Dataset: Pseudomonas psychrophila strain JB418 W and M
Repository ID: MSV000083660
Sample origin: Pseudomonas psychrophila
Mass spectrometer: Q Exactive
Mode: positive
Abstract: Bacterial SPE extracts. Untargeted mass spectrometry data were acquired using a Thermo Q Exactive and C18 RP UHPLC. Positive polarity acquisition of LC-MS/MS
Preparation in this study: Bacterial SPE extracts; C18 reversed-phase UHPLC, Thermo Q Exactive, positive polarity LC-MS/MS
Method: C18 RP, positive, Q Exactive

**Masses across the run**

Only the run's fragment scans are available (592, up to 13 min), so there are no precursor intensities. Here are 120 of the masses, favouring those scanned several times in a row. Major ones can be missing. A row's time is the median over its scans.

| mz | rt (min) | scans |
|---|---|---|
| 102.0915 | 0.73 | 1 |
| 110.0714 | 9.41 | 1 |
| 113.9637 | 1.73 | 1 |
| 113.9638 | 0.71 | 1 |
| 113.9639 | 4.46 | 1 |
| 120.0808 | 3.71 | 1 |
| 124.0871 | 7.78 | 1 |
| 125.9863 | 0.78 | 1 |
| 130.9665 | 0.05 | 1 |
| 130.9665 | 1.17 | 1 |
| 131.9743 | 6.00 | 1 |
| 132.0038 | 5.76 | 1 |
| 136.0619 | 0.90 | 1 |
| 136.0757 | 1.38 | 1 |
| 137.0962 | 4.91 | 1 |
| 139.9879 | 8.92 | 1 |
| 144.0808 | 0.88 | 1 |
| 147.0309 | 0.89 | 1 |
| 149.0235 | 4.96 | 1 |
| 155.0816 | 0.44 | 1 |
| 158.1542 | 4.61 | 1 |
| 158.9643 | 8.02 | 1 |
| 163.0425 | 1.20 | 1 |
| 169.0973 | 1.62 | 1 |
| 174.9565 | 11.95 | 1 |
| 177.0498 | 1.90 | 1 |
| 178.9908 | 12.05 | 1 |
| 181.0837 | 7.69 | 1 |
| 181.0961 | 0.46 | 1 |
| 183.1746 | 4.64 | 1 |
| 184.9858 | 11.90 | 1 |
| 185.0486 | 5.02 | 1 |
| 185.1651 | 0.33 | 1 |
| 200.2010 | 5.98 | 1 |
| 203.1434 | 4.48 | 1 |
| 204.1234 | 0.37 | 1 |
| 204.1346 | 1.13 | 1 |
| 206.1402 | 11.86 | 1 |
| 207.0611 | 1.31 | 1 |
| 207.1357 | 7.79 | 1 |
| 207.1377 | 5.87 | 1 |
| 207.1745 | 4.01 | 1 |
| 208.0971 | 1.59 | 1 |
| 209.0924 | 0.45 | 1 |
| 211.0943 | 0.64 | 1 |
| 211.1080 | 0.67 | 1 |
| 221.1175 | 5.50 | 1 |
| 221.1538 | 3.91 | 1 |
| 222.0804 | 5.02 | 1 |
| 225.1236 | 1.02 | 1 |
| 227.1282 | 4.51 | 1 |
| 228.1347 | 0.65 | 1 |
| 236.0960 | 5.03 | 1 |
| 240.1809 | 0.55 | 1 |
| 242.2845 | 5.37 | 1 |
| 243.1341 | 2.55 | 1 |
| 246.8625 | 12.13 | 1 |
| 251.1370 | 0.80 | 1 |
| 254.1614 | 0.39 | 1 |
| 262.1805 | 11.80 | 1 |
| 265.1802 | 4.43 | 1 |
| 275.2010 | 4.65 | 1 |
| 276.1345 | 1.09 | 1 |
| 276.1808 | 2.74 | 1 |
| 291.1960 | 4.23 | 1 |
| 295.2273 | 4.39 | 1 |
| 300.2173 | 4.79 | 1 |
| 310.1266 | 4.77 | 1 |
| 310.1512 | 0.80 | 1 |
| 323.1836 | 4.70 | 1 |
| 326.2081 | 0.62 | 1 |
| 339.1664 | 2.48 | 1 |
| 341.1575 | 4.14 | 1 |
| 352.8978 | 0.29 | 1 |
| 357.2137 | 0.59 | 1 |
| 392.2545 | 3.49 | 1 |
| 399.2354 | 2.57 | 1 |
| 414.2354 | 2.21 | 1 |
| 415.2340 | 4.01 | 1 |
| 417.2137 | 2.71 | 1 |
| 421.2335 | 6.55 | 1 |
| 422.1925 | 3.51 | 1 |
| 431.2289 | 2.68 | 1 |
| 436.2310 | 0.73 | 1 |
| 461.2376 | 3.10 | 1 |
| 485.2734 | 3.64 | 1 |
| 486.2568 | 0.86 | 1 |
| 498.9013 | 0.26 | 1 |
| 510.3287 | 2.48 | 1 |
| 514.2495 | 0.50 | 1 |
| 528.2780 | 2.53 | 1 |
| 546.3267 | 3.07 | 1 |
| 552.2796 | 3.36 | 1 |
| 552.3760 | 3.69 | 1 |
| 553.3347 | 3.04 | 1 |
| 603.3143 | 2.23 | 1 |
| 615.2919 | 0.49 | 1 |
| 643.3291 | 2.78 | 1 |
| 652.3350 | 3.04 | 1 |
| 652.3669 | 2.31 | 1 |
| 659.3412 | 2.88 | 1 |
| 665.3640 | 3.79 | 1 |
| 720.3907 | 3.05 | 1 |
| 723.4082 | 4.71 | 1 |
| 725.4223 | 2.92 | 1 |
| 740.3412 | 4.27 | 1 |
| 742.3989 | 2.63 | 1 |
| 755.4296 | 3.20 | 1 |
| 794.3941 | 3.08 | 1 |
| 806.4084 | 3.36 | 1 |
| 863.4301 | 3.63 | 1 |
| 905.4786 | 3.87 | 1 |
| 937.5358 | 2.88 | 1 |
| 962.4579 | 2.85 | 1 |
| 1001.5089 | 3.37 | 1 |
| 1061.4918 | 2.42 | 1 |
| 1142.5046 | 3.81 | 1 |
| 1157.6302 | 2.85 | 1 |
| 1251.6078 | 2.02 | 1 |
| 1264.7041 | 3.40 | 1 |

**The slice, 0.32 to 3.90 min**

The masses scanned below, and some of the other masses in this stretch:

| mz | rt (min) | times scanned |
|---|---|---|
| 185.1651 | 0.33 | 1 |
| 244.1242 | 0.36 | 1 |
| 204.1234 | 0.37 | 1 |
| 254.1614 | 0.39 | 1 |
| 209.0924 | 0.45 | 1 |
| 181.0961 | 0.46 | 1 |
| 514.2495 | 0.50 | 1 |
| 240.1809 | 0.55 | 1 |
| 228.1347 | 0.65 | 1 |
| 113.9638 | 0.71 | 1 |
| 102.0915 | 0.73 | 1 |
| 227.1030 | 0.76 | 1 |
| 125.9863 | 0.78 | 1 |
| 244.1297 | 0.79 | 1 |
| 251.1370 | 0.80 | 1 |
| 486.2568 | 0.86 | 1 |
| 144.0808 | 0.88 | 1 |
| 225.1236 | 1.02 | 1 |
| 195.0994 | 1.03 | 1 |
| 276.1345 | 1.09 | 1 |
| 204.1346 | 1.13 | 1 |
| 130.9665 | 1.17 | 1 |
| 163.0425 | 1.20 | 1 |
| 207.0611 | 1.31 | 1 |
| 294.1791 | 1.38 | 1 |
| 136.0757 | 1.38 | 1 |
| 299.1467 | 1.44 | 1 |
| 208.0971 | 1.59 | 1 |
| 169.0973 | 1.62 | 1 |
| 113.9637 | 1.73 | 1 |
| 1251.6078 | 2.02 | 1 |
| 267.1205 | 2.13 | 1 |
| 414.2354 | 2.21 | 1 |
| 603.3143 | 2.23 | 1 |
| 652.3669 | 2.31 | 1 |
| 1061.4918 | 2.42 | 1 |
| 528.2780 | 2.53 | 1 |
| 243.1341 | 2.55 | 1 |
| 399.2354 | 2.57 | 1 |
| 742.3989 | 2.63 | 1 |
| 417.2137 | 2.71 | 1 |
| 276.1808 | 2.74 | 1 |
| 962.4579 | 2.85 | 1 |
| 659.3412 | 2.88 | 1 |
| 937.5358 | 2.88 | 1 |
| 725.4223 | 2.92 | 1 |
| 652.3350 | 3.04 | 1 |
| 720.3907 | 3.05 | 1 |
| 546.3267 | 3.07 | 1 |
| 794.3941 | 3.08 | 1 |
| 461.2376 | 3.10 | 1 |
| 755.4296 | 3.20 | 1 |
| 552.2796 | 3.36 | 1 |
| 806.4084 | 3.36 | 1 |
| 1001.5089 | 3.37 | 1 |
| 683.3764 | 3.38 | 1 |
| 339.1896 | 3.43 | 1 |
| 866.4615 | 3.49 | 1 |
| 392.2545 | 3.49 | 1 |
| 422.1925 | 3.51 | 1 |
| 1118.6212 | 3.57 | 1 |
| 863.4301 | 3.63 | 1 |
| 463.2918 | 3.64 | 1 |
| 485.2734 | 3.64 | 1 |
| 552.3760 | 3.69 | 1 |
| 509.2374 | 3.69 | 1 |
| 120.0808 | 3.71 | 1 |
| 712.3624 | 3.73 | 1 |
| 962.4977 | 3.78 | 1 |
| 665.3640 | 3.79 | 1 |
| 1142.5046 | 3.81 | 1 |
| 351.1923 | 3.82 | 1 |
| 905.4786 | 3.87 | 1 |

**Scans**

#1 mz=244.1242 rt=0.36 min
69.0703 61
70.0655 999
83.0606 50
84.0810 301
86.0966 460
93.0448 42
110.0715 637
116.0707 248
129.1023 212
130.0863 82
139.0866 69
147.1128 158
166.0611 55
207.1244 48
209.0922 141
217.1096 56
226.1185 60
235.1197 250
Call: By mass alone: 139.0866 C7H11N2O+, 129.1023 C6H13N2O+, 110.0715 C5H8N3+, 83.0606 C4H7N2+. Often a marker: 110.0715 (histidine immonium); isomers are possible. No formula scored well. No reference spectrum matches.

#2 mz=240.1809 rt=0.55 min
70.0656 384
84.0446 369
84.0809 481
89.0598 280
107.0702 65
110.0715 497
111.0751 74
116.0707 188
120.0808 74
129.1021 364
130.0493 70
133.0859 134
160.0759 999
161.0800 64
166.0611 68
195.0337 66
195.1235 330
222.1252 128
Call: Ion formula probably C10H26NO5+. This spectrum alone may not be enough to confirm it.

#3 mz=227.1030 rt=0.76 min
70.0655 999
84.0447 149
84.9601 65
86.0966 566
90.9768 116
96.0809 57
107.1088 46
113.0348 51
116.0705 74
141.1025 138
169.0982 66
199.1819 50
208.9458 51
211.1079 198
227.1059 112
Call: Ion C10H15N2O4+, likely [M+H]+ of C10H14N2O4; structure open. (p = 0.84). Class: Carboxylic acids and derivatives.
Candidates for C10H16N2O5 [M+H-H2O]+, with the chance of each: Glu-Pro, NC(CCC(=O)O)C(=O)N1CCCC1C(=O)O: 13%; Prolylglutamic acid, O=C(O)CCC(NC(=O)C1CCCN1)C(=O)O: 4%; none of these: 83%
Fragment ions: 169.0982 C8H13N2O2+ (loss of C2H2O2); 141.1025 C7H13N2O+ (loss of C3H2O3); 116.0705 C5H10NO2+; 113.0348 C4H5N2O2+; 96.0809 C6H10N+; 86.0966 C5H12N+; 84.0447 C4H6NO+; 70.0655 C4H8N+

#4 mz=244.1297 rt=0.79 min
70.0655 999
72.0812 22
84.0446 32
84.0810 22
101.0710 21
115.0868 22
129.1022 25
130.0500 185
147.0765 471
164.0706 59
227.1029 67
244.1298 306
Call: Likely Pro-Gln, NC(=O)CCC(NC(=O)C1CCCN1)C(=O)O or a close isomer (C10H17N3O4, [M+H]+). (p = 0.87). Class: Carboxylic acids and derivatives.
Candidates for C10H17N3O4 [M+H]+, with the chance of each: Pro-Gln, NC(=O)CCC(NC(=O)C1CCCN1)C(=O)O: 42%; none of these: 58%
Fragment ions: 244.1298 C10H18N3O4+ (precursor); 227.1029 C10H15N2O4+ (loss of NH3); 164.0706 C9H10NO2+; 147.0765 C5H11N2O3+ (loss of C5H7NO); 130.0500 C5H8NO3+; 70.0655 C4H8N+

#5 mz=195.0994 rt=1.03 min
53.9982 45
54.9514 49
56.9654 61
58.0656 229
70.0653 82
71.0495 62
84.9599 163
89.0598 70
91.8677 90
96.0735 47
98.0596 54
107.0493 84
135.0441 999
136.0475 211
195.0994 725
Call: By mass alone: 89.0598 C4H9O2+, 71.0495 C4H7O+, 70.0653 C4H8N+, 58.0656 C3H8N+. No formula scored well. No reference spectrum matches.

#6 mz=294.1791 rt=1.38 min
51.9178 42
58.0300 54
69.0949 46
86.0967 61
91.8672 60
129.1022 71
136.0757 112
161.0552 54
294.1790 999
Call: Ion C13H25N3NaO3+, likely [M+Na]+ of C13H25N3O3; structure open. This ion alone may not settle the call. (p = 0.70).
Fragment ions: 294.1790 C13H25N3NaO3+ (precursor); 136.0757 C8H10NO+; 129.1022 C6H13N2O+; 86.0967 C5H12N+

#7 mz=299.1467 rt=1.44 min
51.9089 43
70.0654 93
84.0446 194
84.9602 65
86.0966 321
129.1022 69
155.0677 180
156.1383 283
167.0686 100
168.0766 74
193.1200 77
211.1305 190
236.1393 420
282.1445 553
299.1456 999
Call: By mass alone: 168.0766 C7H10N3O2+, 156.1383 C9H18NO+, 129.1022 C6H13N2O+, 86.0966 C5H12N+, 84.0446 C4H6NO+, 70.0654 C4H8N+. Often a marker: 86.0966 (leucine or isoleucine immonium), 84.0446 (glutamate or glutamine fragment), 70.0654 (proline immonium); isomers are possible. No formula scored well. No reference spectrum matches.

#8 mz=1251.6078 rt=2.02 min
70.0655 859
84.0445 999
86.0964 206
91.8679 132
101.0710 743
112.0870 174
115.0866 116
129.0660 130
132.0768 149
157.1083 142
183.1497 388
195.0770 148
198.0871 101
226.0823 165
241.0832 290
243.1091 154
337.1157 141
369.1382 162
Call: By mass alone: 157.1083 C6H13N4O+, 129.0660 C5H9N2O2+, 115.0866 C5H11N2O+, 112.0870 C5H10N3+, 101.0710 C4H9N2O+, 86.0964 C5H12N+, 84.0445 C4H6NO+, 70.0655 C4H8N+. Often a marker: 86.0964 (leucine or isoleucine immonium), 84.0445 (glutamate or glutamine fragment), 70.0655 (proline immonium); isomers are possible. No formula scored well. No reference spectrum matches.

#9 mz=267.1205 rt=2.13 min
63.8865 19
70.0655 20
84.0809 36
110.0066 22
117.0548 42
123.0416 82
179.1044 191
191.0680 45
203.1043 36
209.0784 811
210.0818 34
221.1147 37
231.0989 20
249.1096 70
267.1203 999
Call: Ion C12H20NaO5+, likely [M+Na]+ of C12H20O5; structure open. (p = 0.90).
Fragment ions: 267.1203 C12H20NaO5+ (precursor); 249.1096 C12H18NaO4+ (loss of H2O); 221.1147 C11H18NaO3+ (loss of CH2O2); 209.0784 C9H14NaO4+ (loss of C3H6O); 203.1043 C11H16NaO2+ (loss of CH2O2 + H2O); 191.0680 C9H12NaO3+ (loss of C3H8O2); 179.1044 C9H16NaO2+ (loss of C3H4O3); 123.0416 C5H8NaO2+; 117.0548 C5H9O3+

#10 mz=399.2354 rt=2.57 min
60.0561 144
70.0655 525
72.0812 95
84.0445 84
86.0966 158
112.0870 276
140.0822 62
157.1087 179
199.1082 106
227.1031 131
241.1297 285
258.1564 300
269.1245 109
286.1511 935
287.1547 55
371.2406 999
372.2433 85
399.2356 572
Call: Ion formula probably C17H31N6O5+. (p = 0.54).
Fragment ions: 399.2356 C17H31N6O5+ (precursor); 371.2406 C16H31N6O4+ (loss of CO); 286.1511 C11H20N5O4+; 269.1245 C11H17N4O4+; 258.1564 C10H20N5O3+; 241.1297 C10H17N4O3+; 227.1031 C10H15N2O4+; 199.1082 C9H15N2O3+; 157.1087 C6H13N4O+; 140.0822 C6H10N3O+; 112.0870 C5H10N3+; 86.0966 C5H12N+; 84.0445 C4H6NO+; 72.0812 C4H10N+; 70.0655 C4H8N+

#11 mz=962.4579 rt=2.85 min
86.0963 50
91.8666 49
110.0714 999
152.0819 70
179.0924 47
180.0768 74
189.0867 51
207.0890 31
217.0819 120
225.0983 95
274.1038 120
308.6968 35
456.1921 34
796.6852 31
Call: By mass alone: 152.0819 C7H10N3O+, 110.0714 C5H8N3+, 86.0963 C5H12N+. Often a marker: 110.0714 (histidine immonium); isomers are possible. No formula scored well. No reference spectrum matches.

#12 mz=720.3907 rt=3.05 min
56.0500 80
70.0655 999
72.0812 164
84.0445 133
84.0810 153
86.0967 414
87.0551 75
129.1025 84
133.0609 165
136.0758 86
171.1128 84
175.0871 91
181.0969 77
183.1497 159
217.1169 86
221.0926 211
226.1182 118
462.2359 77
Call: Ion C32H55N7NaO10+, likely [M+Na]+ of C32H55N7O10; structure open. (p = 0.87). Class: Carboxylic acids and derivatives. This ion alone may not settle the call.
Fragment ions: 462.2359 C22H32N5O6+; 226.1182 C10H16N3O3+; 221.0926 C11H13N2O3+; 183.1497 C10H19N2O+; 181.0969 C9H13N2O2+; 175.0871 C10H11N2O+; 171.1128 C8H15N2O2+; 136.0758 C8H10NO+; 133.0609 C4H9N2O3+; 129.1025 C6H13N2O+; 87.0551 C3H7N2O+; 86.0967 C5H12N+; 84.0810 C5H10N+; 84.0445 C4H6NO+; 72.0812 C4H10N+; 70.0655 C4H8N+; 56.0500 C3H6N+

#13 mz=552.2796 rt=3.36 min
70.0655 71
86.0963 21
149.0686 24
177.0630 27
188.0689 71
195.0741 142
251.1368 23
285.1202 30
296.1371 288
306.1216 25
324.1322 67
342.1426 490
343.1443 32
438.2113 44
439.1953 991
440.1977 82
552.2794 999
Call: Ion C27H39N5NaO6+, likely [M+Na]+ of C27H39N5O6; structure open. (p = 0.95).
Candidates for C27H39N5O6 [M+Na]+, with the chance of each: CCC(C)C(NC(=O)C1CCCN1C(=O)C(Cc1ccccc1)NC(=O)CNC(=O)C1CCCN1)C(=O)O (in silico): 7%; CCC(C)C(NC(=O)C1CCCN1C(=O)C(Cc1ccccc1)NC(=O)C1CCCN1C(=O)CN)C(=O)O: 4%; CC(C)CC(NC(=O)C1CCCN1C(=O)C(Cc1ccccc1)NC(=O)CNC(=O)C1CCCN1)C(=O)O (in silico): 3%; none of these: 86%
Fragment ions: 552.2794 C27H39N5NaO6+ (precursor); 439.1953 C21H28N4NaO5+; 438.2113 C21H29N5NaO4+; 342.1426 C16H21N3NaO4+; 324.1322 C16H19N3NaO3+; 296.1371 C15H19N3NaO2+; 195.0741 C7H12N2NaO3+; 188.0689 C9H11NNaO2+; 70.0655 C4H8N+

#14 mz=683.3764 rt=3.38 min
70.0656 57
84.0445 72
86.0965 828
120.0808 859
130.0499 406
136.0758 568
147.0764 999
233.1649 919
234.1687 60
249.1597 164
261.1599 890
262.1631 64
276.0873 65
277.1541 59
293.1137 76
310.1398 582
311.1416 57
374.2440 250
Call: Ion C35H51N6O8+, likely [M+H]+ of C35H50N6O8; structure open. (p = 1.00).
Fragment ions: 374.2440 C21H32N3O3+; 310.1398 C14H20N3O5+; 277.1541 C15H21N2O3+; 261.1599 C15H21N2O2+; 249.1597 C14H21N2O2+; 233.1649 C14H21N2O+; 147.0764 C5H11N2O3+; 136.0758 C8H10NO+; 130.0499 C5H8NO3+; 120.0808 C8H10N+; 86.0965 C5H12N+; 84.0445 C4H6NO+; 70.0656 C4H8N+

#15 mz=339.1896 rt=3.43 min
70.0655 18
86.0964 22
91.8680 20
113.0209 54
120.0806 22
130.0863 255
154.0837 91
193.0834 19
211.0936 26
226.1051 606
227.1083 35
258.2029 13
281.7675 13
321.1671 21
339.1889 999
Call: Ion C15H28N2NaO5+, likely [M+Na]+ of C15H28N2O5; structure open. (p = 0.98). Class: Carboxylic acids and derivatives.
Fragment ions: 339.1889 C15H28N2NaO5+ (precursor); 226.1051 C9H17NNaO4+; 211.0936 C9H16NaO4+; 154.0837 C6H13NNaO2+; 130.0863 C6H12NO2+; 113.0209 C3H6NaO3+

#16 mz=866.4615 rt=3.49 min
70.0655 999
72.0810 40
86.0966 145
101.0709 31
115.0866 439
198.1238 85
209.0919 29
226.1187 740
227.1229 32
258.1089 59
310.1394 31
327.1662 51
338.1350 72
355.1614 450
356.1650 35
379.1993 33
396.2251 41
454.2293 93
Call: Composition C39H64N9O13+; not identified further. (p = 0.93). Class: Polypeptides.
Fragment ions: 355.1614 C15H23N4O6+; 338.1350 C15H20N3O6+; 226.1187 C10H16N3O3+; 198.1238 C9H16N3O2+; 115.0866 C5H11N2O+; 86.0966 C5H12N+; 72.0810 C4H10N+; 70.0655 C4H8N+

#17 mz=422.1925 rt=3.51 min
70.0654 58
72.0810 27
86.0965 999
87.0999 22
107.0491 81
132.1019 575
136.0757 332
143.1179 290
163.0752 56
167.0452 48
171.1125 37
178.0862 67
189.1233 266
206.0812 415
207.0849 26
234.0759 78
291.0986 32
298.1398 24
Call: Ion C20H28N3O7+, likely [M+H]+ of C20H27N3O7; structure open. (p = 0.99). Class: Polypeptides.
Fragment ions: 234.0759 C12H12NO4+; 206.0812 C11H12NO3+; 189.1233 C8H17N2O3+; 178.0862 C10H12NO2+; 167.0452 C7H7N2O3+; 163.0752 C10H11O2+; 143.1179 C7H15N2O+; 136.0757 C8H10NO+; 132.1019 C6H14NO2+; 107.0491 C7H7O+; 86.0965 C5H12N+; 70.0654 C4H8N+

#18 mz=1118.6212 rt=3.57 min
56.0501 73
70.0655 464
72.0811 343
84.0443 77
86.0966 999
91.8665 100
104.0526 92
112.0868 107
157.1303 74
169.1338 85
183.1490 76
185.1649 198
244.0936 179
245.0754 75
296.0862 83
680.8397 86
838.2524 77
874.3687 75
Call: Ion formula probably C51H84N13O15+. (p = 0.57).
Fragment ions: 874.3687 C37H52N11O14+; 185.1649 C10H21N2O+; 183.1490 C10H19N2O+; 169.1338 C9H17N2O+; 112.0868 C5H10N3+; 86.0966 C5H12N+; 84.0443 C4H6NO+; 72.0811 C4H10N+; 70.0655 C4H8N+; 56.0501 C3H6N+

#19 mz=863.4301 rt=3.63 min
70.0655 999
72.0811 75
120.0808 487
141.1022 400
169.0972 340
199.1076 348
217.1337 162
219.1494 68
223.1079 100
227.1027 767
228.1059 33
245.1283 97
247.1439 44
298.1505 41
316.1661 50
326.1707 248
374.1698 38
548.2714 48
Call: Ion C43H59N8O11+, likely [M+H]+ of C43H58N8O11; structure open. (p = 0.95). Class: Polypeptides.
Fragment ions: 548.2714 C26H38N5O8+; 326.1707 C15H24N3O5+; 316.1661 C17H22N3O3+; 247.1439 C14H19N2O2+; 245.1283 C14H17N2O2+; 227.1027 C10H15N2O4+; 223.1079 C11H15N2O3+; 219.1494 C13H19N2O+; 217.1337 C13H17N2O+; 199.1076 C9H15N2O3+; 169.0972 C8H13N2O2+; 141.1022 C7H13N2O+; 120.0808 C8H10N+; 72.0811 C4H10N+; 70.0655 C4H8N+

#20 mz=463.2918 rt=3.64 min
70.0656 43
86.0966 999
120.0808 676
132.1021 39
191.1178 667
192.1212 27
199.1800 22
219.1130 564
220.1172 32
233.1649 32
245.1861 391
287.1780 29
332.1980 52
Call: Ion C24H39N4O5+, likely [M+H]+ of C24H38N4O5; structure open. (p = 1.00). Class: Polypeptides.
Candidates for C24H38N4O5 [M+H]+, with the chance of each: CC(C)CC(NC(=O)C(CC(C)C)NC(=O)C(Cc1ccccc1)NC(=O)C(C)N)C(=O)O (in silico): 14%; CCC(C)C(NC(=O)C(CC(C)C)NC(=O)C(Cc1ccccc1)NC(=O)C(C)N)C(=O)O (in silico): 4%; none of these: 82%
Fragment ions: 332.1980 C18H26N3O3+; 245.1861 C12H25N2O3+; 219.1130 C12H15N2O2+; 191.1178 C11H15N2O+; 120.0808 C8H10N+; 86.0966 C5H12N+; 70.0656 C4H8N+

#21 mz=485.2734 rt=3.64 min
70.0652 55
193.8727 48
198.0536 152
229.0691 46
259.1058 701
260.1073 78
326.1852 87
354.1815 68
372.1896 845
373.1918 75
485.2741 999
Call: Comes out with scan 20, and the two masses fit one molecule, C24H38N4O5, as [M+H]+ there and [M+Na]+ here. The ion is then C24H38N4NaO5+.
Candidates for C24H38N4O5 [M+Na]+, with the chance of each: CCC(C)C(NC(=O)C(Cc1ccccc1)NC(=O)C(C)N)C(=O)NC(CC(C)C)C(=O)O (in silico): 6%; CCC(C)C(NC(=O)C(NC(=O)C(Cc1ccccc1)NC(=O)C(C)N)C(C)CC)C(=O)O (in silico): 4%; none of these: 90%
Fragment ions: 485.2741 C24H38N4NaO5+ (precursor); 372.1896 C18H27N3NaO4+; 259.1058 C12H16N2NaO3+; 229.0691 C9H10N4NaO2+; 70.0652 C4H8N+

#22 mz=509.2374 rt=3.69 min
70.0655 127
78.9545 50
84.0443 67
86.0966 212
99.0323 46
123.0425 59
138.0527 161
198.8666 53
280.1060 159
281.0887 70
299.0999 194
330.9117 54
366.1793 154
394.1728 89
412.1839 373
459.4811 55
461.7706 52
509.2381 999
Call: Ion C25H34N4NaO6+, likely [M+Na]+ of C25H34N4O6; structure open. (p = 0.95).
Fragment ions: 509.2381 C25H34N4NaO6+ (precursor); 412.1839 C20H27N3NaO5+ (loss of C5H7NO); 394.1728 C20H25N3NaO4+; 366.1793 C19H25N3NaO3+; 299.0999 C14H16N2NaO4+; 281.0887 C11H13N4O5+; 280.1060 C14H15N3NaO2+; 138.0527 C5H9NNaO2+; 123.0425 C5H8NaO2+; 86.0966 C5H12N+; 84.0443 C4H6NO+; 70.0655 C4H8N+

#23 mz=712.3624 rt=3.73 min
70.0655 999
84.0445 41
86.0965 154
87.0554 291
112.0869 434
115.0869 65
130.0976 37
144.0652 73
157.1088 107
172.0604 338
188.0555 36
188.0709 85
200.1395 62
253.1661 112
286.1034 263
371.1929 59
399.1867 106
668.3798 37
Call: C39H47FN7O5+ fits the precursor's mass; [M+H]+ of C39H46FN7O5. Structure not assigned.
Fragment ions: 371.1929 C25H24FN2+; 286.1034 C20H13FN+; 253.1661 C12H21N4O2+; 200.1395 C9H18N3O2+; 172.0604 C7H10NO4+; 157.1088 C6H13N4O+; 144.0652 C6H10NO3+; 115.0869 C5H11N2O+; 112.0869 C5H10N3+; 87.0554 C3H7N2O+; 86.0965 C5H12N+; 84.0445 C4H6NO+; 70.0655 C4H8N+

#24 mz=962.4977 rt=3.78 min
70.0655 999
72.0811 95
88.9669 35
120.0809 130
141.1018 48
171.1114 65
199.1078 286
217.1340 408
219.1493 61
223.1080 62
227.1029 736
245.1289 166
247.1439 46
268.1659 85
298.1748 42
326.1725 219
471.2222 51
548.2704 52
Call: Ion C48H68N9O12+, likely [M+H]+ of C48H67N9O12; structure open. (p = 0.91).
Candidates for C48H67N9O12 [M+H]+, with the chance of each: CC(NC(=O)C(N)C(C)C)C(=O)N1CCCC1C(=O)NC(Cc1ccccc1)C(=O)N1CCCC1C(=O)NC(CCC(=O)O)C(=O)NC(C(=O)NC(Cc1ccccc1)C(=O)NCC(=O)O)C(C)C (in silico): 10%; none of these: 90%
Fragment ions: 471.2222 C23H35O10+; 326.1725 C16H20N7O+; 268.1659 C13H22N3O3+; 247.1439 C14H19N2O2+; 245.1289 C14H17N2O2+; 227.1029 C10H15N2O4+; 223.1080 C11H15N2O3+; 219.1493 C13H19N2O+; 217.1340 C13H17N2O+; 199.1078 C9H15N2O3+; 141.1018 C7H13N2O+; 120.0809 C8H10N+; 72.0811 C4H10N+; 70.0655 C4H8N+

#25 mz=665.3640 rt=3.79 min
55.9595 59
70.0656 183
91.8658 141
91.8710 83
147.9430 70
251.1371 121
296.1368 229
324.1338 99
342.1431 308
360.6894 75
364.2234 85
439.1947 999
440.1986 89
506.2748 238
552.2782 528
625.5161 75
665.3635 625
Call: Ion C33H50N6NaO7+, likely [M+Na]+ of C33H50N6O7; structure open. (p = 0.98). Class: Polypeptides.
Candidates for C33H50N6O7 [M+Na]+, with the chance of each: CCC(C)C(NC(=O)C1CCCN1C(=O)C(Cc1ccccc1)NC(=O)C1CCCN1C(=O)CN)C(=O)NC(CC(C)C)C(=O)O: 6%; CCC(C)C(NC(=O)C(NC(=O)C1CCCN1C(=O)C(Cc1ccccc1)NC(=O)C1CCCN1C(=O)CN)C(C)CC)C(=O)O: 4%; none of these: 90%
Fragment ions: 665.3635 C33H50N6NaO7+ (precursor); 552.2782 C27H39N5NaO6+; 364.2234 C19H30N3O4+; 342.1431 C16H21N3NaO4+; 324.1338 C18H18N3O3+; 296.1368 C15H19N3NaO2+; 251.1371 C11H20N2NaO3+; 70.0656 C4H8N+

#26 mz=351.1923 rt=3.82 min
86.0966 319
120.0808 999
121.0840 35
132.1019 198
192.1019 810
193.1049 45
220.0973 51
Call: Ion C18H27N2O5+, likely [M+H]+ of C18H26N2O5; structure open. (p = 1.00). Class: Carboxylic acids and derivatives.
Fragment ions: 220.0973 C12H14NO3+; 192.1019 C11H14NO2+; 132.1019 C6H14NO2+; 120.0808 C8H10N+; 86.0966 C5H12N+

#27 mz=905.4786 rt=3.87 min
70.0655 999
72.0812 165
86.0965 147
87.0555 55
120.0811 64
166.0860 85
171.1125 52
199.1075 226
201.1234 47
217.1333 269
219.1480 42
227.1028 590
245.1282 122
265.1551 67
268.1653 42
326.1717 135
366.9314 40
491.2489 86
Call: Tentatively CC(NC(=O)C(N)C(C)C)C(=O)N1CCCC1C(=O)NC(Cc1ccccc1)C(=O)N1CCCC1C(=O)NC(CCC(=O)O)C(=O)NC(C(=O)NC(Cc1ccccc1)C(=O)O)C(C)C or a related isomer (C46H64N8O11, [M+H]+). (p = 0.53). Class: Carboxylic acids and derivatives.
Candidates for C46H64N8O11 [M+H]+, with the chance of each: CC(NC(=O)C(N)C(C)C)C(=O)N1CCCC1C(=O)NC(Cc1ccccc1)C(=O)N1CCCC1C(=O)NC(CCC(=O)O)C(=O)NC(C(=O)NC(Cc1ccccc1)C(=O)O)C(C)C: 33%; CC(NC(=O)C(NC(=O)C(N)Cc1ccccc1)C(C)C)C(=O)N1CCCC1C(=O)NC(Cc1ccccc1)C(=O)N1CCCC1C(=O)NC(CCC(=O)O)C(=O)NC(C(=O)O)C(C)C: 4%; none of these: 63%
Fragment ions: 268.1653 C13H22N3O3+; 265.1551 C14H21N2O3+; 245.1282 C14H17N2O2+; 227.1028 C10H15N2O4+; 217.1333 C13H17N2O+; 201.1234 C9H17N2O3+; 199.1075 C9H15N2O3+; 171.1125 C8H15N2O2+; 166.0860 C9H12NO2+; 120.0811 C8H10N+; 87.0555 C3H7N2O+; 86.0965 C5H12N+; 72.0812 C4H10N+; 70.0655 C4H8N+

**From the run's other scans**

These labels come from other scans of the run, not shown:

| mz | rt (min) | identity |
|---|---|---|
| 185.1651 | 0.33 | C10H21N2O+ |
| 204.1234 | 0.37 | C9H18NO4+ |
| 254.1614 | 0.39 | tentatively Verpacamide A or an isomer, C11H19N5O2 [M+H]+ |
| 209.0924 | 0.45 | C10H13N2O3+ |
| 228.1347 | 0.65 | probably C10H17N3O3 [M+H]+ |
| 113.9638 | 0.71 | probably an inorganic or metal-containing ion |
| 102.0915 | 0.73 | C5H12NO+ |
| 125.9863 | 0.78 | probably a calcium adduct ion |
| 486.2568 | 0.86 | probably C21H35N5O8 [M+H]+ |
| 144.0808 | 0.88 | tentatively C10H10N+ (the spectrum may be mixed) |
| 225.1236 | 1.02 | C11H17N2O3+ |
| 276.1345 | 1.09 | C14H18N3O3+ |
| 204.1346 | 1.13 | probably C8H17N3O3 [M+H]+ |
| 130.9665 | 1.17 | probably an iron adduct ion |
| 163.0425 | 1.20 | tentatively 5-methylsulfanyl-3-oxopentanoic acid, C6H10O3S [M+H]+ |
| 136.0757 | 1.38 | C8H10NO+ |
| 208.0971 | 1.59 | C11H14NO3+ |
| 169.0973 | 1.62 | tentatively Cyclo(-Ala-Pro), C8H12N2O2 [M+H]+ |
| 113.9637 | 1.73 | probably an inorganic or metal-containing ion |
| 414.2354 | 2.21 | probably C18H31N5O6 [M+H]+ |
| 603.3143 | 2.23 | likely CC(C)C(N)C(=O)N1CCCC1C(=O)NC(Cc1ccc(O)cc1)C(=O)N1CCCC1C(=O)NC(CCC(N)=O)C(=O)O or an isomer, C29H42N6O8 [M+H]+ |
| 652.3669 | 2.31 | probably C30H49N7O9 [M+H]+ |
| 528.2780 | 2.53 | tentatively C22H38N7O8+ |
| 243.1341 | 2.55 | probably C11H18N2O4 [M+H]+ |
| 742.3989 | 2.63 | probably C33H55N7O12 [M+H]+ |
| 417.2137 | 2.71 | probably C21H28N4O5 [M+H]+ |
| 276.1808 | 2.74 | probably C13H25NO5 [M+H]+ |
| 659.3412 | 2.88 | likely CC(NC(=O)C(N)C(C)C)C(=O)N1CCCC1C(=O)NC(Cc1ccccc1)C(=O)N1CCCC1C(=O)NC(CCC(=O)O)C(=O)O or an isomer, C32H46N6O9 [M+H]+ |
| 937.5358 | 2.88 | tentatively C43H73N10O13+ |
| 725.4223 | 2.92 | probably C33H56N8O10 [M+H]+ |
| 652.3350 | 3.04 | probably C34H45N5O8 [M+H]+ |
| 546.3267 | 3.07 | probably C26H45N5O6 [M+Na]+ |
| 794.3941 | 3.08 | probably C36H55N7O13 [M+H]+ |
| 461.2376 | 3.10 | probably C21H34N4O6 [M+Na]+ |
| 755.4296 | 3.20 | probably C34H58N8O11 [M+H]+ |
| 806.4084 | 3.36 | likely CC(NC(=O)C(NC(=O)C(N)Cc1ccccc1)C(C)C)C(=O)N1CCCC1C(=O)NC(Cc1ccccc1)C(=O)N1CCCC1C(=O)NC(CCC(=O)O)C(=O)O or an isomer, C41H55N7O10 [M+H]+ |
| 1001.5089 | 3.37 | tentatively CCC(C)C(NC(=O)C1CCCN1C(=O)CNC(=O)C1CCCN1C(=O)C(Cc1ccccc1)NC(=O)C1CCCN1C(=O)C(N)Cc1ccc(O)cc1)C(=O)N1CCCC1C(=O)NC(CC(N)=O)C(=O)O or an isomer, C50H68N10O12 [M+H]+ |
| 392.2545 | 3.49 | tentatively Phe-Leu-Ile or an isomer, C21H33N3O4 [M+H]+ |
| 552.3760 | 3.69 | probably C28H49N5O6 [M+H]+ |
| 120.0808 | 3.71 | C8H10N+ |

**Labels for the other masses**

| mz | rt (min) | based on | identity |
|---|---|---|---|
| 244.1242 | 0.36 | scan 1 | unlabelled |
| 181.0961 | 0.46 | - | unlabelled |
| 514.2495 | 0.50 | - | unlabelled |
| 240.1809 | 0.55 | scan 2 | tentatively C10H26NO5+ |
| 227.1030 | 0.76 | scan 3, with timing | probably [M+H-NH3]+ of the molecule that gives 244.1297 (likely Pro-Gln or an isomer) |
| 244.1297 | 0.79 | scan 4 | likely Pro-Gln or an isomer, C10H17N3O4 [M+H]+ |
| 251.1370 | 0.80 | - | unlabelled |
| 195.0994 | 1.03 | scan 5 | unlabelled |
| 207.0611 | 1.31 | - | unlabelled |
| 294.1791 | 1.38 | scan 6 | probably C13H25N3O3 [M+Na]+ |
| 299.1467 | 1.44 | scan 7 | unlabelled |
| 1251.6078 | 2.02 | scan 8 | unlabelled |
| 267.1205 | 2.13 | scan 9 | probably C12H20O5 [M+Na]+ |
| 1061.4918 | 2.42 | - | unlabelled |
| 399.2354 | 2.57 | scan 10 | tentatively C17H31N6O5+ |
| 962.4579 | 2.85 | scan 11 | unlabelled |
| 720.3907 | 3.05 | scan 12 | probably C32H55N7O10 [M+Na]+ |
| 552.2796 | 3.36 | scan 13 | probably C27H39N5O6 [M+Na]+ |
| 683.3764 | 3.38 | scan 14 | probably C35H50N6O8 [M+H]+ |
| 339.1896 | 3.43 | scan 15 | probably C15H28N2O5 [M+Na]+ |
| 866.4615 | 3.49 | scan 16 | C39H64N9O13+ |
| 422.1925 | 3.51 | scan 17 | probably C20H27N3O7 [M+H]+ |
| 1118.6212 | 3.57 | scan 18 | tentatively C51H84N13O15+ |
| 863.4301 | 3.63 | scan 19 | probably C43H58N8O11 [M+H]+ |
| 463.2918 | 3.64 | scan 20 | probably C24H38N4O5 [M+H]+ |
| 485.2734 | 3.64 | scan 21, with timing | probably [M+Na]+ of the molecule that gives 463.2918 (C24H38N4O5) |
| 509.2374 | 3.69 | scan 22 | probably C25H34N4O6 [M+Na]+ |
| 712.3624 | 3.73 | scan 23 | probably C39H46FN7O5 [M+H]+ |
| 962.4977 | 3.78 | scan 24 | probably C48H67N9O12 [M+H]+ |
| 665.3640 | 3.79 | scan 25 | probably C33H50N6O7 [M+Na]+ |
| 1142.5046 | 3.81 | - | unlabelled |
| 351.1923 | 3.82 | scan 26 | probably C18H26N2O5 [M+H]+ |
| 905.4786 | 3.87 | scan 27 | tentatively CC(NC(=O)C(N)C(C)C)C(=O)N1CCCC1C(=O)NC(Cc1ccccc1)C(=O)N1CCCC1C(=O)NC(CCC(=O)O)C(=O)NC(C(=O)NC(Cc1ccccc1)C(=O)O)C(C)C or an isomer, C46H64N8O11 [M+H]+ |

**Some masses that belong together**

- At 0.79 min, 2 masses probably come from one molecule, likely Pro-Gln or an isomer (C10H17N3O4): 244.1297 [M+H]+ and 227.1030 [M+H-NH3]+.
- At 3.64 min, 2 masses probably come from one molecule, C24H38N4O5: 463.2918 [M+H]+ and 485.2734 [M+Na]+.